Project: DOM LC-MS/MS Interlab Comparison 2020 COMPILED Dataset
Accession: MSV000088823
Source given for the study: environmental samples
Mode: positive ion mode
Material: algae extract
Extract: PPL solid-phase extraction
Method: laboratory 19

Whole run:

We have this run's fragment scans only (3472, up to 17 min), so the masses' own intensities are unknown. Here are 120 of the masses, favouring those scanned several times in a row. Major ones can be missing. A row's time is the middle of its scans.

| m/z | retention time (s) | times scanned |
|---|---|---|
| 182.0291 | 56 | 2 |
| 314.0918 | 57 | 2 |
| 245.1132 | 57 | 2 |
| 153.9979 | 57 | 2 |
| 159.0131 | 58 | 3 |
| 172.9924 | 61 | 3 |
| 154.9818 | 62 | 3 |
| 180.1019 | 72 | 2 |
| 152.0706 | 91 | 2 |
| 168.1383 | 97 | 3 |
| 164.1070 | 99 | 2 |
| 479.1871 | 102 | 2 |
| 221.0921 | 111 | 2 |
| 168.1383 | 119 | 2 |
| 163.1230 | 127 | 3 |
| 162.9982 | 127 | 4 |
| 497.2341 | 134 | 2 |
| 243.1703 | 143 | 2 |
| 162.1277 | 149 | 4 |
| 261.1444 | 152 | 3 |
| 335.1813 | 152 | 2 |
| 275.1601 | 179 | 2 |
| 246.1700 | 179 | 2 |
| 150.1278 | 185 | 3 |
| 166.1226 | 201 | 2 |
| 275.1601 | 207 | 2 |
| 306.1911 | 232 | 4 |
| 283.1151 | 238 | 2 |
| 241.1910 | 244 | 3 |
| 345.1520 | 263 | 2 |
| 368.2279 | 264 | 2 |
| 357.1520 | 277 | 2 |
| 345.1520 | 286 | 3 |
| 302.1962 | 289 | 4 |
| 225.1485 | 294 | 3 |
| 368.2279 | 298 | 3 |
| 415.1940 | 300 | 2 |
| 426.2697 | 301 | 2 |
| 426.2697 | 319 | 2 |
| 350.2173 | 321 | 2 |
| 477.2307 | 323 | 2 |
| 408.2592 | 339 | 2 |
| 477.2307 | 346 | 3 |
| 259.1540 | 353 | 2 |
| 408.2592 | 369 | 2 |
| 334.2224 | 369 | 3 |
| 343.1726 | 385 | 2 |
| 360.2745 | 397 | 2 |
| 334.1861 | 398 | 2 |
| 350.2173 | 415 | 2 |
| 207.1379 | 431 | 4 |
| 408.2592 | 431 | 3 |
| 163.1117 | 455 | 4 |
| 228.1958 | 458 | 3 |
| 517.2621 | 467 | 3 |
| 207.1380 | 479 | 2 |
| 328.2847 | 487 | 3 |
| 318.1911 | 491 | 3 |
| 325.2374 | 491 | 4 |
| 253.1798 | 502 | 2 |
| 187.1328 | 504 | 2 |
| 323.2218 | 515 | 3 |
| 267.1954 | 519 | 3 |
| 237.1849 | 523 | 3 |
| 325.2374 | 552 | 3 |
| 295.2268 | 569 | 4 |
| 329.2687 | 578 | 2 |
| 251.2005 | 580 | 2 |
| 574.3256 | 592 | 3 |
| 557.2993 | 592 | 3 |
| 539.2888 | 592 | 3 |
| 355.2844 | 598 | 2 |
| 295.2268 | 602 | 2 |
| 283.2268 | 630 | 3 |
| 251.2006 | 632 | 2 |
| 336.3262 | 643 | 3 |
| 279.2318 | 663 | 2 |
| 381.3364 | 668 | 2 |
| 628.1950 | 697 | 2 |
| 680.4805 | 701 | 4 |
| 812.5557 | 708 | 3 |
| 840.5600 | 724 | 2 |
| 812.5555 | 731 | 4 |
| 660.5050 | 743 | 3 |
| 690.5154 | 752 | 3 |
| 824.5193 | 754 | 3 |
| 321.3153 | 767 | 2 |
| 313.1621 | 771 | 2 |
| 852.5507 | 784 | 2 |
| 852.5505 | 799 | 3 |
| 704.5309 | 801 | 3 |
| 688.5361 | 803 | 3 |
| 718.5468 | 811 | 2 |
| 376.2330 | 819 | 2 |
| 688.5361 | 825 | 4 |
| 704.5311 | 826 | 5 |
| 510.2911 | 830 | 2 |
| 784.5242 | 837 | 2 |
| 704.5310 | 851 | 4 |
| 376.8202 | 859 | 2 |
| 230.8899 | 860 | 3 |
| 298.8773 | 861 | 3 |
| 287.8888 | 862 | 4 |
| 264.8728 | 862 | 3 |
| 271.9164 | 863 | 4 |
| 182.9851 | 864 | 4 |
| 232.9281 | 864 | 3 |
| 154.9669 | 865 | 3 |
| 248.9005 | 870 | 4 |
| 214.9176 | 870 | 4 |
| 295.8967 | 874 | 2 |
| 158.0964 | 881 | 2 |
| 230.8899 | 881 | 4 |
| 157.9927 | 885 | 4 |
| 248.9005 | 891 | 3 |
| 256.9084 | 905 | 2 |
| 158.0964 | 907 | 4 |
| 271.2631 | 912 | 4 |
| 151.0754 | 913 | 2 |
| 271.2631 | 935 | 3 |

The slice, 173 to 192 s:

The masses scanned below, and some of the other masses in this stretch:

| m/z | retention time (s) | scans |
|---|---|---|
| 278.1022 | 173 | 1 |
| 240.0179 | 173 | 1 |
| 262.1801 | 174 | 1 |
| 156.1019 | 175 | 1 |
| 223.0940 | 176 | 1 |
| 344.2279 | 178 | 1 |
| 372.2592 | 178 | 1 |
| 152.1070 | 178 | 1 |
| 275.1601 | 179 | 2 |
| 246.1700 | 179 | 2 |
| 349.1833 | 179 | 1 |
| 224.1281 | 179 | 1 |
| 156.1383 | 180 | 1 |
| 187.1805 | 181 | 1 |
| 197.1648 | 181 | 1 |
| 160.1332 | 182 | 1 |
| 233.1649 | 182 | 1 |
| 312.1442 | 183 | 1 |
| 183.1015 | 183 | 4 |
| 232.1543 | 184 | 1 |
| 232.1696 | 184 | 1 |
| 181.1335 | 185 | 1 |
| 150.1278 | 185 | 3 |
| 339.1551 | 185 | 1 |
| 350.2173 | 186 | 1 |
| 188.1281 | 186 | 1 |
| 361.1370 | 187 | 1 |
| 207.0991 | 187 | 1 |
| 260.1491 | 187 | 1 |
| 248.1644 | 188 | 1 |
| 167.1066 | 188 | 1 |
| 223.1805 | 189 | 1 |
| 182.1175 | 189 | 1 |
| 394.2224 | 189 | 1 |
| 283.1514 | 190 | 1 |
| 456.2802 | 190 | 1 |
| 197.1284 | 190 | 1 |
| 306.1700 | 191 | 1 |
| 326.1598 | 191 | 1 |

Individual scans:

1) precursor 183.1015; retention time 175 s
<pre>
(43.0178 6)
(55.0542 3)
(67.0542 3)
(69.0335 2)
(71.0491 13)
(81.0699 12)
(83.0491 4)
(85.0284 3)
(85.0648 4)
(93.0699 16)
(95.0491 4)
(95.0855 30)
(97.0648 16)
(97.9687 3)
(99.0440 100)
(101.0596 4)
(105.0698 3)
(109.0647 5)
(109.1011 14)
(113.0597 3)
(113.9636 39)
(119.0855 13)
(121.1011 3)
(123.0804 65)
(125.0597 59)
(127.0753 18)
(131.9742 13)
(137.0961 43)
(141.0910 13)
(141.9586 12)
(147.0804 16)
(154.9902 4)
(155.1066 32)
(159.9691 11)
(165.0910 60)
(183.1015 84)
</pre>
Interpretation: Ion formula C10H15O3+; adduct and structure open.
Peak formulas, by exact mass:
43.0178 C2H3O+
71.0491 C4H7O+
81.0699 C6H9+
83.0491 C5H7O+
93.0699 C7H9+
95.0491 C6H7O+
95.0855 C7H11+
97.0648 C6H9O+
99.0440 C5H7O2+
101.0596 C5H9O2+
109.0647 C7H9O+
109.1011 C8H13+
119.0855 C9H11+
125.0597 C7H9O2+
127.0753 C7H11O2+
141.0910 C8H13O2+
147.0804 C10H11O+
155.1066 C9H15O2+
165.0910 C10H13O2+
183.1015 C10H15O3+ precursor

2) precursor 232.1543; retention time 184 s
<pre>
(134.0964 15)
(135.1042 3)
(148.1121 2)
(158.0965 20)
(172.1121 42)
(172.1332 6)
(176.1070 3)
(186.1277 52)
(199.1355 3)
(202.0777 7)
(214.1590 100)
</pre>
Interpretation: Ion formula C11H22NO4+; adduct and structure open. This scan alone may not settle the call.

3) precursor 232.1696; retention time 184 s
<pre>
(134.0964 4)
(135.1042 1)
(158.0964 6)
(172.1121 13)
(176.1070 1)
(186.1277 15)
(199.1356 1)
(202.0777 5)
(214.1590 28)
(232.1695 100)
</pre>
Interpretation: Ion C15H22NO+, likely [M+H]+ of C15H21NO; structure open.
Peak formulas, by exact mass:
134.0964 C9H12N+
158.0964 C11H12N+
172.1121 C12H14N+
186.1277 C13H16N+
214.1590 C15H20N+
232.1695 C15H22NO+ precursor

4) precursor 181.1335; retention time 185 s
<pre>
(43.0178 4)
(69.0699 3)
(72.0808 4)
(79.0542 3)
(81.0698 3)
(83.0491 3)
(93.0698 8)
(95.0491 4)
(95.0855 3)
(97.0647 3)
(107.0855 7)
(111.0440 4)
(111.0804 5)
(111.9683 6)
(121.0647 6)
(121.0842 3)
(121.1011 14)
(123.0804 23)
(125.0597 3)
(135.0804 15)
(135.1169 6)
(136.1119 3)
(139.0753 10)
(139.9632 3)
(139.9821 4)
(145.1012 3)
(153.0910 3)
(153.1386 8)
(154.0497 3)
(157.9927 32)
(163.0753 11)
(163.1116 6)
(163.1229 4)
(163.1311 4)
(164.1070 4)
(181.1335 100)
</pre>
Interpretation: Best ion formula, uncertain: C10H17N2O+.
Peak formulas, by exact mass:
43.0178 C2H3O+
69.0699 C5H9+
72.0808 C4H10N+
79.0542 C6H7+
81.0698 C6H9+
83.0491 C5H7O+
93.0698 C7H9+
95.0491 C6H7O+
95.0855 C7H11+
97.0647 C6H9O+
107.0855 C8H11+
111.0804 C7H11O+
121.0647 C8H9O+
135.0804 C9H11O+
136.1119 C9H14N+
153.1386 C9H17N2+
163.1229 C10H15N2+
164.1070 C10H14NO+
181.1335 C10H17N2O+ precursor

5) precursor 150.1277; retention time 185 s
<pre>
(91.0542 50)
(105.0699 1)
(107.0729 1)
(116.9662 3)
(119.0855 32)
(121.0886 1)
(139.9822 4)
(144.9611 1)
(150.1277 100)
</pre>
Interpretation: Ion formula C10H16N+; adduct and structure open. Likely class: Benzene and substituted derivatives.
Peak formulas, by exact mass:
91.0542 C7H7+
119.0855 C9H11+
150.1277 C10H16N+ precursor

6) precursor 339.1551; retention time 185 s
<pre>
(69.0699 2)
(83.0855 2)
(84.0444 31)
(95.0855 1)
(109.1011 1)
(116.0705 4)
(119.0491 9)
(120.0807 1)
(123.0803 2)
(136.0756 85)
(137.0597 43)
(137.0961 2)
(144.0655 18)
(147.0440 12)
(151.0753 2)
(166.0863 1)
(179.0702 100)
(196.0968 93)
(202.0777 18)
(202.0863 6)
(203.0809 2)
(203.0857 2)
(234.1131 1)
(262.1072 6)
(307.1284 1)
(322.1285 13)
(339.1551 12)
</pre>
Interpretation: Ion formula C16H23N2O6+; adduct and structure open. Likely class: Carboxylic acids and derivatives.
Peak formulas, by exact mass:
84.0444 C4H6NO+
119.0491 C8H7O+
136.0756 C8H10NO+
137.0597 C8H9O2+
144.0655 C6H10NO3+
147.0440 C9H7O2+
179.0702 C10H11O3+
196.0968 C10H14NO3+
262.1072 C14H16NO4+
322.1285 C16H20NO6+
339.1551 C16H23N2O6+ precursor

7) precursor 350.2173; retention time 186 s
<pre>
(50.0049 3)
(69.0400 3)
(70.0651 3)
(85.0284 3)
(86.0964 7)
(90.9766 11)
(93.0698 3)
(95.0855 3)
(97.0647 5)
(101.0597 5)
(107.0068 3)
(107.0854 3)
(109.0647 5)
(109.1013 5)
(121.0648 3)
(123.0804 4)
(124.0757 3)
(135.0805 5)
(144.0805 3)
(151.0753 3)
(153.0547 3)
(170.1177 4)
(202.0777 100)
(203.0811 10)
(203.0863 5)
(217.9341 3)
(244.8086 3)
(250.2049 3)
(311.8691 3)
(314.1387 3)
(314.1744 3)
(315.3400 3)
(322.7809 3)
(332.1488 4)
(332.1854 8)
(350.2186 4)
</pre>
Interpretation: By mass alone: 101.0597 C5H9O2+, 97.0647 C6H9O+, 86.0964 C5H12N+.

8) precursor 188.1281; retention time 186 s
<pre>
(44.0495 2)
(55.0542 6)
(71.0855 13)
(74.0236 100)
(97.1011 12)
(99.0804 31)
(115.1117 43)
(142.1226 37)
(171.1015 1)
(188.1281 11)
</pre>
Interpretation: [M+H]+ of C9H17NO3; best candidate, uncertain: 2-amino-4-oxononanoic acid, CCCCCC(=O)CC(N)C(=O)O. Likely class: Carboxylic acids and derivatives.
Peak formulas, by exact mass:
55.0542 C4H7+
71.0855 C5H11+
74.0236 C2H4NO2+
97.1011 C7H13+
99.0804 C6H11O+
115.1117 C7H15O+
142.1226 C8H16NO+
188.1281 C9H18NO3+ precursor
Possible structures for C9H17NO3 [M+H]+ (probability):
2-amino-4-oxononanoic acid, CCCCCC(=O)CC(N)C(=O)O (70%)
not listed (30%)

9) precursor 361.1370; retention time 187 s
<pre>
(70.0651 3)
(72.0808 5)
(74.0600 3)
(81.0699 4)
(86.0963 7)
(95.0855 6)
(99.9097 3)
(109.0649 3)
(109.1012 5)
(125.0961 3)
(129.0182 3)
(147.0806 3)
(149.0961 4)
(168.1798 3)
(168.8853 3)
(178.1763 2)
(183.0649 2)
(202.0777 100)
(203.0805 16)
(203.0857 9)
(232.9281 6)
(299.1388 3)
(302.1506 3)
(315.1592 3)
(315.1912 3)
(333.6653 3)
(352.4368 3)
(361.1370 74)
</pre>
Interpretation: Best ion formula, uncertain: C16H22N2NaO6+. Another ion of the same compound would help confirm this. Much of the strong signal is not assigned to this ion.

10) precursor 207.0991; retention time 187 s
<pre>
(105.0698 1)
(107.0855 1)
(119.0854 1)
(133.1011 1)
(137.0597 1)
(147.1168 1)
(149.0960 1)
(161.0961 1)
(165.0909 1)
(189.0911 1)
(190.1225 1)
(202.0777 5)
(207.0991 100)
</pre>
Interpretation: Ion formula C10H16NaO3+; adduct and structure open. Another ion of the same compound would help confirm this.

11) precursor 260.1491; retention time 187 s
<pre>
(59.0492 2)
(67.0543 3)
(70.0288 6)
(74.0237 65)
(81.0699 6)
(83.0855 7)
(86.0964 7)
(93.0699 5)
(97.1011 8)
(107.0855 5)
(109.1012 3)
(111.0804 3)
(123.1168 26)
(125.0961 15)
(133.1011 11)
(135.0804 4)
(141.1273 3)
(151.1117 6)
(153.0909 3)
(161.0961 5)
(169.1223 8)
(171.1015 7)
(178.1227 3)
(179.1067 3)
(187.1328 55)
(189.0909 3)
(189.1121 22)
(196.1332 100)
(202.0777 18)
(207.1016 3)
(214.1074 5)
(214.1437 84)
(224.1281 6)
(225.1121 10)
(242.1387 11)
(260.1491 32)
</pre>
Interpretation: Ion C12H22NO5+, likely [M+H]+ of C12H21NO5; structure open.
Peak formulas, by exact mass:
70.0288 C3H4NO+
74.0237 C2H4NO2+
81.0699 C6H9+
83.0855 C6H11+
86.0964 C5H12N+
93.0699 C7H9+
97.1011 C7H13+
107.0855 C8H11+
133.1011 C10H13+
151.1117 C10H15O+
161.0961 C11H13O+
169.1223 C10H17O2+
171.1015 C9H15O3+
187.1328 C10H19O3+
189.1121 C9H17O4+
196.1332 C11H18NO2+
214.1074 C10H16NO4+
214.1437 C11H20NO3+
224.1281 C12H18NO3+
225.1121 C12H17O4+
242.1387 C12H20NO4+
260.1491 C12H22NO5+ precursor

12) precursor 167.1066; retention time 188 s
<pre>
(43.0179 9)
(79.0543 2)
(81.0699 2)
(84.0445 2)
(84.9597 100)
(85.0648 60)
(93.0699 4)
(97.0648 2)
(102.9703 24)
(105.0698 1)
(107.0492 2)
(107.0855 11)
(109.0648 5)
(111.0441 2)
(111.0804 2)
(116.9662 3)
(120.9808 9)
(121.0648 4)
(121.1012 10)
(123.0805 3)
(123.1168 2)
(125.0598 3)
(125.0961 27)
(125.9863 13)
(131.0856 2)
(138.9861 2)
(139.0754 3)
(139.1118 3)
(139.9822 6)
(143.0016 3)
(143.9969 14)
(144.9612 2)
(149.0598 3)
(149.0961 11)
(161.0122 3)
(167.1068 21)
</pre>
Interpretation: Ion formula C10H15O2+; adduct and structure open. Another ion of the same compound would help confirm this.

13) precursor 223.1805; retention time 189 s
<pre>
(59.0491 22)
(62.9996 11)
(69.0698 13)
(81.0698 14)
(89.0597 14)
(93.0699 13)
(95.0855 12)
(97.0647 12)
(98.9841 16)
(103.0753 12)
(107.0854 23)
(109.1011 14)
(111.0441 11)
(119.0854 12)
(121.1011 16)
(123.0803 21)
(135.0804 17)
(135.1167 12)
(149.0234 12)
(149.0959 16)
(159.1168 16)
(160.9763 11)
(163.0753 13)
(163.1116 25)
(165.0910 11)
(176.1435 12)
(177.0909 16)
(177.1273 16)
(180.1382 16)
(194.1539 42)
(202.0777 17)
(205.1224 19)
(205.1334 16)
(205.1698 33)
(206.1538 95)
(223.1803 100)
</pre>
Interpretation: Ion C13H23N2O+, likely [M+H]+ of C13H22N2O; structure open.
Peak formulas, by exact mass:
59.0491 C3H7O+
69.0698 C5H9+
81.0698 C6H9+
93.0699 C7H9+
95.0855 C7H11+
97.0647 C6H9O+
107.0854 C8H11+
109.1011 C8H13+
119.0854 C9H11+
135.0804 C9H11O+
135.1167 C10H15+
149.0959 C10H13O+
159.1168 C12H15+
163.1116 C11H15O+
176.1435 C12H18N+
177.1273 C12H17O+
180.1382 C11H18NO+
194.1539 C12H20NO+
205.1698 C13H21N2+
206.1538 C13H20NO+
223.1803 C13H23N2O+ precursor

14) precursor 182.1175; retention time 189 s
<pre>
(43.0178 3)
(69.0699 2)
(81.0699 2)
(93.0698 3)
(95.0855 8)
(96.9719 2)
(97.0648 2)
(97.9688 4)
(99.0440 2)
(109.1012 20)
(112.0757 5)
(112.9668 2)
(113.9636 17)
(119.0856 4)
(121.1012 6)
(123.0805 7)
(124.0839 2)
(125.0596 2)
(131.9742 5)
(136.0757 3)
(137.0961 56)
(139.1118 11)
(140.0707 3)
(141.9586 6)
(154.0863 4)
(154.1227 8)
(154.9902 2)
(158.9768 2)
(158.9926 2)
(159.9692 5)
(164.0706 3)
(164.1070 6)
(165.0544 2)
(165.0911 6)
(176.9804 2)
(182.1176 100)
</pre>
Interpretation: Ion C10H16NO2+, likely [M+H]+ of C10H15NO2; structure open.
Peak formulas, by exact mass:
43.0178 C2H3O+
93.0698 C7H9+
95.0855 C7H11+
97.0648 C6H9O+
109.1012 C8H13+
112.0757 C6H10NO+
119.0856 C9H11+
136.0757 C8H10NO+
139.1118 C9H15O+
140.0707 C7H10NO2+
154.0863 C8H12NO2+
154.1227 C9H16NO+
164.1070 C10H14NO+
165.0911 C10H13O2+
182.1176 C10H16NO2+ precursor

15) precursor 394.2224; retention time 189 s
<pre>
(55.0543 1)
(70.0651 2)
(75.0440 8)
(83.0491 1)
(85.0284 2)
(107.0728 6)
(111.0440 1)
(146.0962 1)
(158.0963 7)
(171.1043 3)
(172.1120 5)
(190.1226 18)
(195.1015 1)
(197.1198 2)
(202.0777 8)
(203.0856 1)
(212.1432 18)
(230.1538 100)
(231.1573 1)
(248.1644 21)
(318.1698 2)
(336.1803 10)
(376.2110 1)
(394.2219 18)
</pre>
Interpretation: Ion formula C21H32NO6+; adduct and structure open.
Peak formulas, by exact mass:
75.0440 C3H7O2+
158.0963 C11H12N+
172.1120 C12H14N+
190.1226 C12H16NO+
212.1432 C15H18N+
230.1538 C15H20NO+
248.1644 C15H22NO2+
336.1803 C18H26NO5+
394.2219 C21H32NO6+ precursor

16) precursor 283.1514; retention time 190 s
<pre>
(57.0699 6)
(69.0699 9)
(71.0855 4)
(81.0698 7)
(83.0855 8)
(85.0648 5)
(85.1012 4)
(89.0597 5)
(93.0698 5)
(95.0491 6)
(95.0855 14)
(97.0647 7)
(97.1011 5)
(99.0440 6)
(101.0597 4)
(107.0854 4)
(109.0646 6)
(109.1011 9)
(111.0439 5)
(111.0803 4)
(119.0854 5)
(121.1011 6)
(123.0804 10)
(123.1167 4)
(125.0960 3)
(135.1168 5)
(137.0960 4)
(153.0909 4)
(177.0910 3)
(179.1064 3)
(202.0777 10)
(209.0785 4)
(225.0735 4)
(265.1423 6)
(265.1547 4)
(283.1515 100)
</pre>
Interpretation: Best ion formula, uncertain: C13H24NaO5+. The call may need more than this one scan.
Peak formulas, by exact mass:
57.0699 C4H9+
69.0699 C5H9+
71.0855 C5H11+
81.0698 C6H9+
83.0855 C6H11+
85.0648 C5H9O+
85.1012 C6H13+
89.0597 C4H9O2+
93.0698 C7H9+
95.0491 C6H7O+
95.0855 C7H11+
97.0647 C6H9O+
97.1011 C7H13+
99.0440 C5H7O2+
101.0597 C5H9O2+
107.0854 C8H11+
109.0646 C7H9O+
109.1011 C8H13+
111.0439 C6H7O2+
111.0803 C7H11O+
119.0854 C9H11+
135.1168 C10H15+
153.0909 C9H13O2+
177.0910 C11H13O2+
179.1064 C11H15O2+
209.0785 C9H14NaO4+
225.0735 C9H14NaO5+
283.1515 C13H24NaO5+ precursor

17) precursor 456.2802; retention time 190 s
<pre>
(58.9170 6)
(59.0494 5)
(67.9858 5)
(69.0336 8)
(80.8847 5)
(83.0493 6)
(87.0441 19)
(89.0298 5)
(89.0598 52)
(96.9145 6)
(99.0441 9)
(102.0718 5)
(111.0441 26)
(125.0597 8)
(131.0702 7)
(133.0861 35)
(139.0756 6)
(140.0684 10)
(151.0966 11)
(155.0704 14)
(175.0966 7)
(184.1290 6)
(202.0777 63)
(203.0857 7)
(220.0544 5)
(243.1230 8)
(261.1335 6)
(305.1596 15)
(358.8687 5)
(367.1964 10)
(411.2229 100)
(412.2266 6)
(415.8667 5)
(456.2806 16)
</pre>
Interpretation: Best ion formula, uncertain: C20H42NO10+. Another ion of the same compound would help confirm this.
Peak formulas, by exact mass:
59.0494 C3H7O+
69.0336 C4H5O+
83.0493 C5H7O+
87.0441 C4H7O2+
89.0598 C4H9O2+
99.0441 C5H7O2+
111.0441 C6H7O2+
125.0597 C7H9O2+
131.0702 C6H11O3+
133.0861 C6H13O3+
139.0756 C8H11O2+
151.0966 C6H15O4+
155.0704 C8H11O3+
175.0966 C8H15O4+
203.0857 C16H11+
243.1230 C12H19O5+
367.1964 C16H31O9+
411.2229 C18H35O10+
456.2806 C20H42NO10+ precursor

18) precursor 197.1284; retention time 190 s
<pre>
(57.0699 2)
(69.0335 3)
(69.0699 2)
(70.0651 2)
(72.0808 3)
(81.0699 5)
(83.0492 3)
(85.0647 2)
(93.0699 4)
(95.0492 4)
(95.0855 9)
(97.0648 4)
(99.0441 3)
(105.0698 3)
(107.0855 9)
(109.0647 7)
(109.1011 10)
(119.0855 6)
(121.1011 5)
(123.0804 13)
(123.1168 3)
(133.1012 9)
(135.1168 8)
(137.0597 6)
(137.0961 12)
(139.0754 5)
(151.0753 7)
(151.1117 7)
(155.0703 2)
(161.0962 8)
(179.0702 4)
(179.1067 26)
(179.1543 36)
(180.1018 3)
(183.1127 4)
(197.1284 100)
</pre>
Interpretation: Ion formula C10H17N2O2+; adduct and structure open.
Peak formulas, by exact mass:
57.0699 C4H9+
69.0335 C4H5O+
69.0699 C5H9+
70.0651 C4H8N+
72.0808 C4H10N+
81.0699 C6H9+
83.0492 C5H7O+
85.0647 C5H9O+
93.0699 C7H9+
95.0492 C6H7O+
95.0855 C7H11+
97.0648 C6H9O+
99.0441 C5H7O2+
105.0698 C8H9+
107.0855 C8H11+
109.0647 C7H9O+
109.1011 C8H13+
119.0855 C9H11+
137.0597 C8H9O2+
139.0754 C8H11O2+
151.0753 C9H11O2+
180.1018 C10H14NO2+
183.1127 C9H15N2O2+
197.1284 C10H17N2O2+ precursor

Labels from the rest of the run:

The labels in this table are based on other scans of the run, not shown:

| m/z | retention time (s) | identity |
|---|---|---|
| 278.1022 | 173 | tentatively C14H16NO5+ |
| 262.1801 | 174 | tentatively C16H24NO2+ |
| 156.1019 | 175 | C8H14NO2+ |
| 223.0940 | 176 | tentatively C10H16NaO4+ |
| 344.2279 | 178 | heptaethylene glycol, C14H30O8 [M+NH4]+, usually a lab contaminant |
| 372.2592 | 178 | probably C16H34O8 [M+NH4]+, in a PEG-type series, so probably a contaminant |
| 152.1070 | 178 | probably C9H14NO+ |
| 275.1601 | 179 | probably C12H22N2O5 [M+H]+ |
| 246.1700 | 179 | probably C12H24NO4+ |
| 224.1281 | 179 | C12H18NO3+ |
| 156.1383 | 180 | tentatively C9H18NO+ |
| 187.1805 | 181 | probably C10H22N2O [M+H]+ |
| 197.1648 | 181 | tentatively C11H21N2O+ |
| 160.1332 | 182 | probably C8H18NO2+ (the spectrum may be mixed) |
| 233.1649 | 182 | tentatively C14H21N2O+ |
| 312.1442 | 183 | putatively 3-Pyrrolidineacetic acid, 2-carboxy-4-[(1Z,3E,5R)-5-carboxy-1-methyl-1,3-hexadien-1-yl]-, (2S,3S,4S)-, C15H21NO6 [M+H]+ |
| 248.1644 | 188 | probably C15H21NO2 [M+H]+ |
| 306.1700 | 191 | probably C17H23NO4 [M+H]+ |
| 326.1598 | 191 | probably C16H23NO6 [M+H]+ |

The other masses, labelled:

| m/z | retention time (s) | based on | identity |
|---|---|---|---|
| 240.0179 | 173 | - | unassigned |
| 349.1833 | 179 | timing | probably [M+Na]+ of the molecule that gives 344.2279 (heptaethylene glycol), usually a lab contaminant |
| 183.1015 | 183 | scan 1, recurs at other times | C10H15O3+ (perhaps background, or a peak's tail) |
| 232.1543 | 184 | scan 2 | probably C11H22NO4+ |
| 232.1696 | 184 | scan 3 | probably C15H21NO [M+H]+ |
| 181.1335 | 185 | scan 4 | tentatively C10H17N2O+ |
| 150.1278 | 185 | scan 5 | C10H16N+ |
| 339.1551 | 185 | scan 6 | C16H23N2O6+ |
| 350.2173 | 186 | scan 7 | unassigned |
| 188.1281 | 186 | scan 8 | tentatively 2-amino-4-oxononanoic acid, C9H17NO3 [M+H]+ |
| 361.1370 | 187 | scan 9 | tentatively C16H22N2NaO6+ (the spectrum may be mixed) |
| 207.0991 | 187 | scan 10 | probably C10H16NaO3+ |
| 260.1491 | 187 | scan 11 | probably C12H21NO5 [M+H]+ |
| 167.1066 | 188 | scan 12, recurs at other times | probably C10H15O2+ (perhaps background, or a peak's tail) |
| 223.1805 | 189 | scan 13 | probably C13H22N2O [M+H]+ |
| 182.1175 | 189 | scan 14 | probably C10H15NO2 [M+H]+ |
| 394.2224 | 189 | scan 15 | C21H32NO6+ |
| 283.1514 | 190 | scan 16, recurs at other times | tentatively C13H24NaO5+ (perhaps background, or a peak's tail) |
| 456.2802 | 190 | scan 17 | tentatively C20H42NO10+ |
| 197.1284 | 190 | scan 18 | C10H17N2O2+ |

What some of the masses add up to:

- At 178 s, 2 masses probably come from one molecule, heptaethylene glycol (C14H30O8), usually a lab contaminant: 344.2279 [M+NH4]+ and 349.1833 [M+Na]+.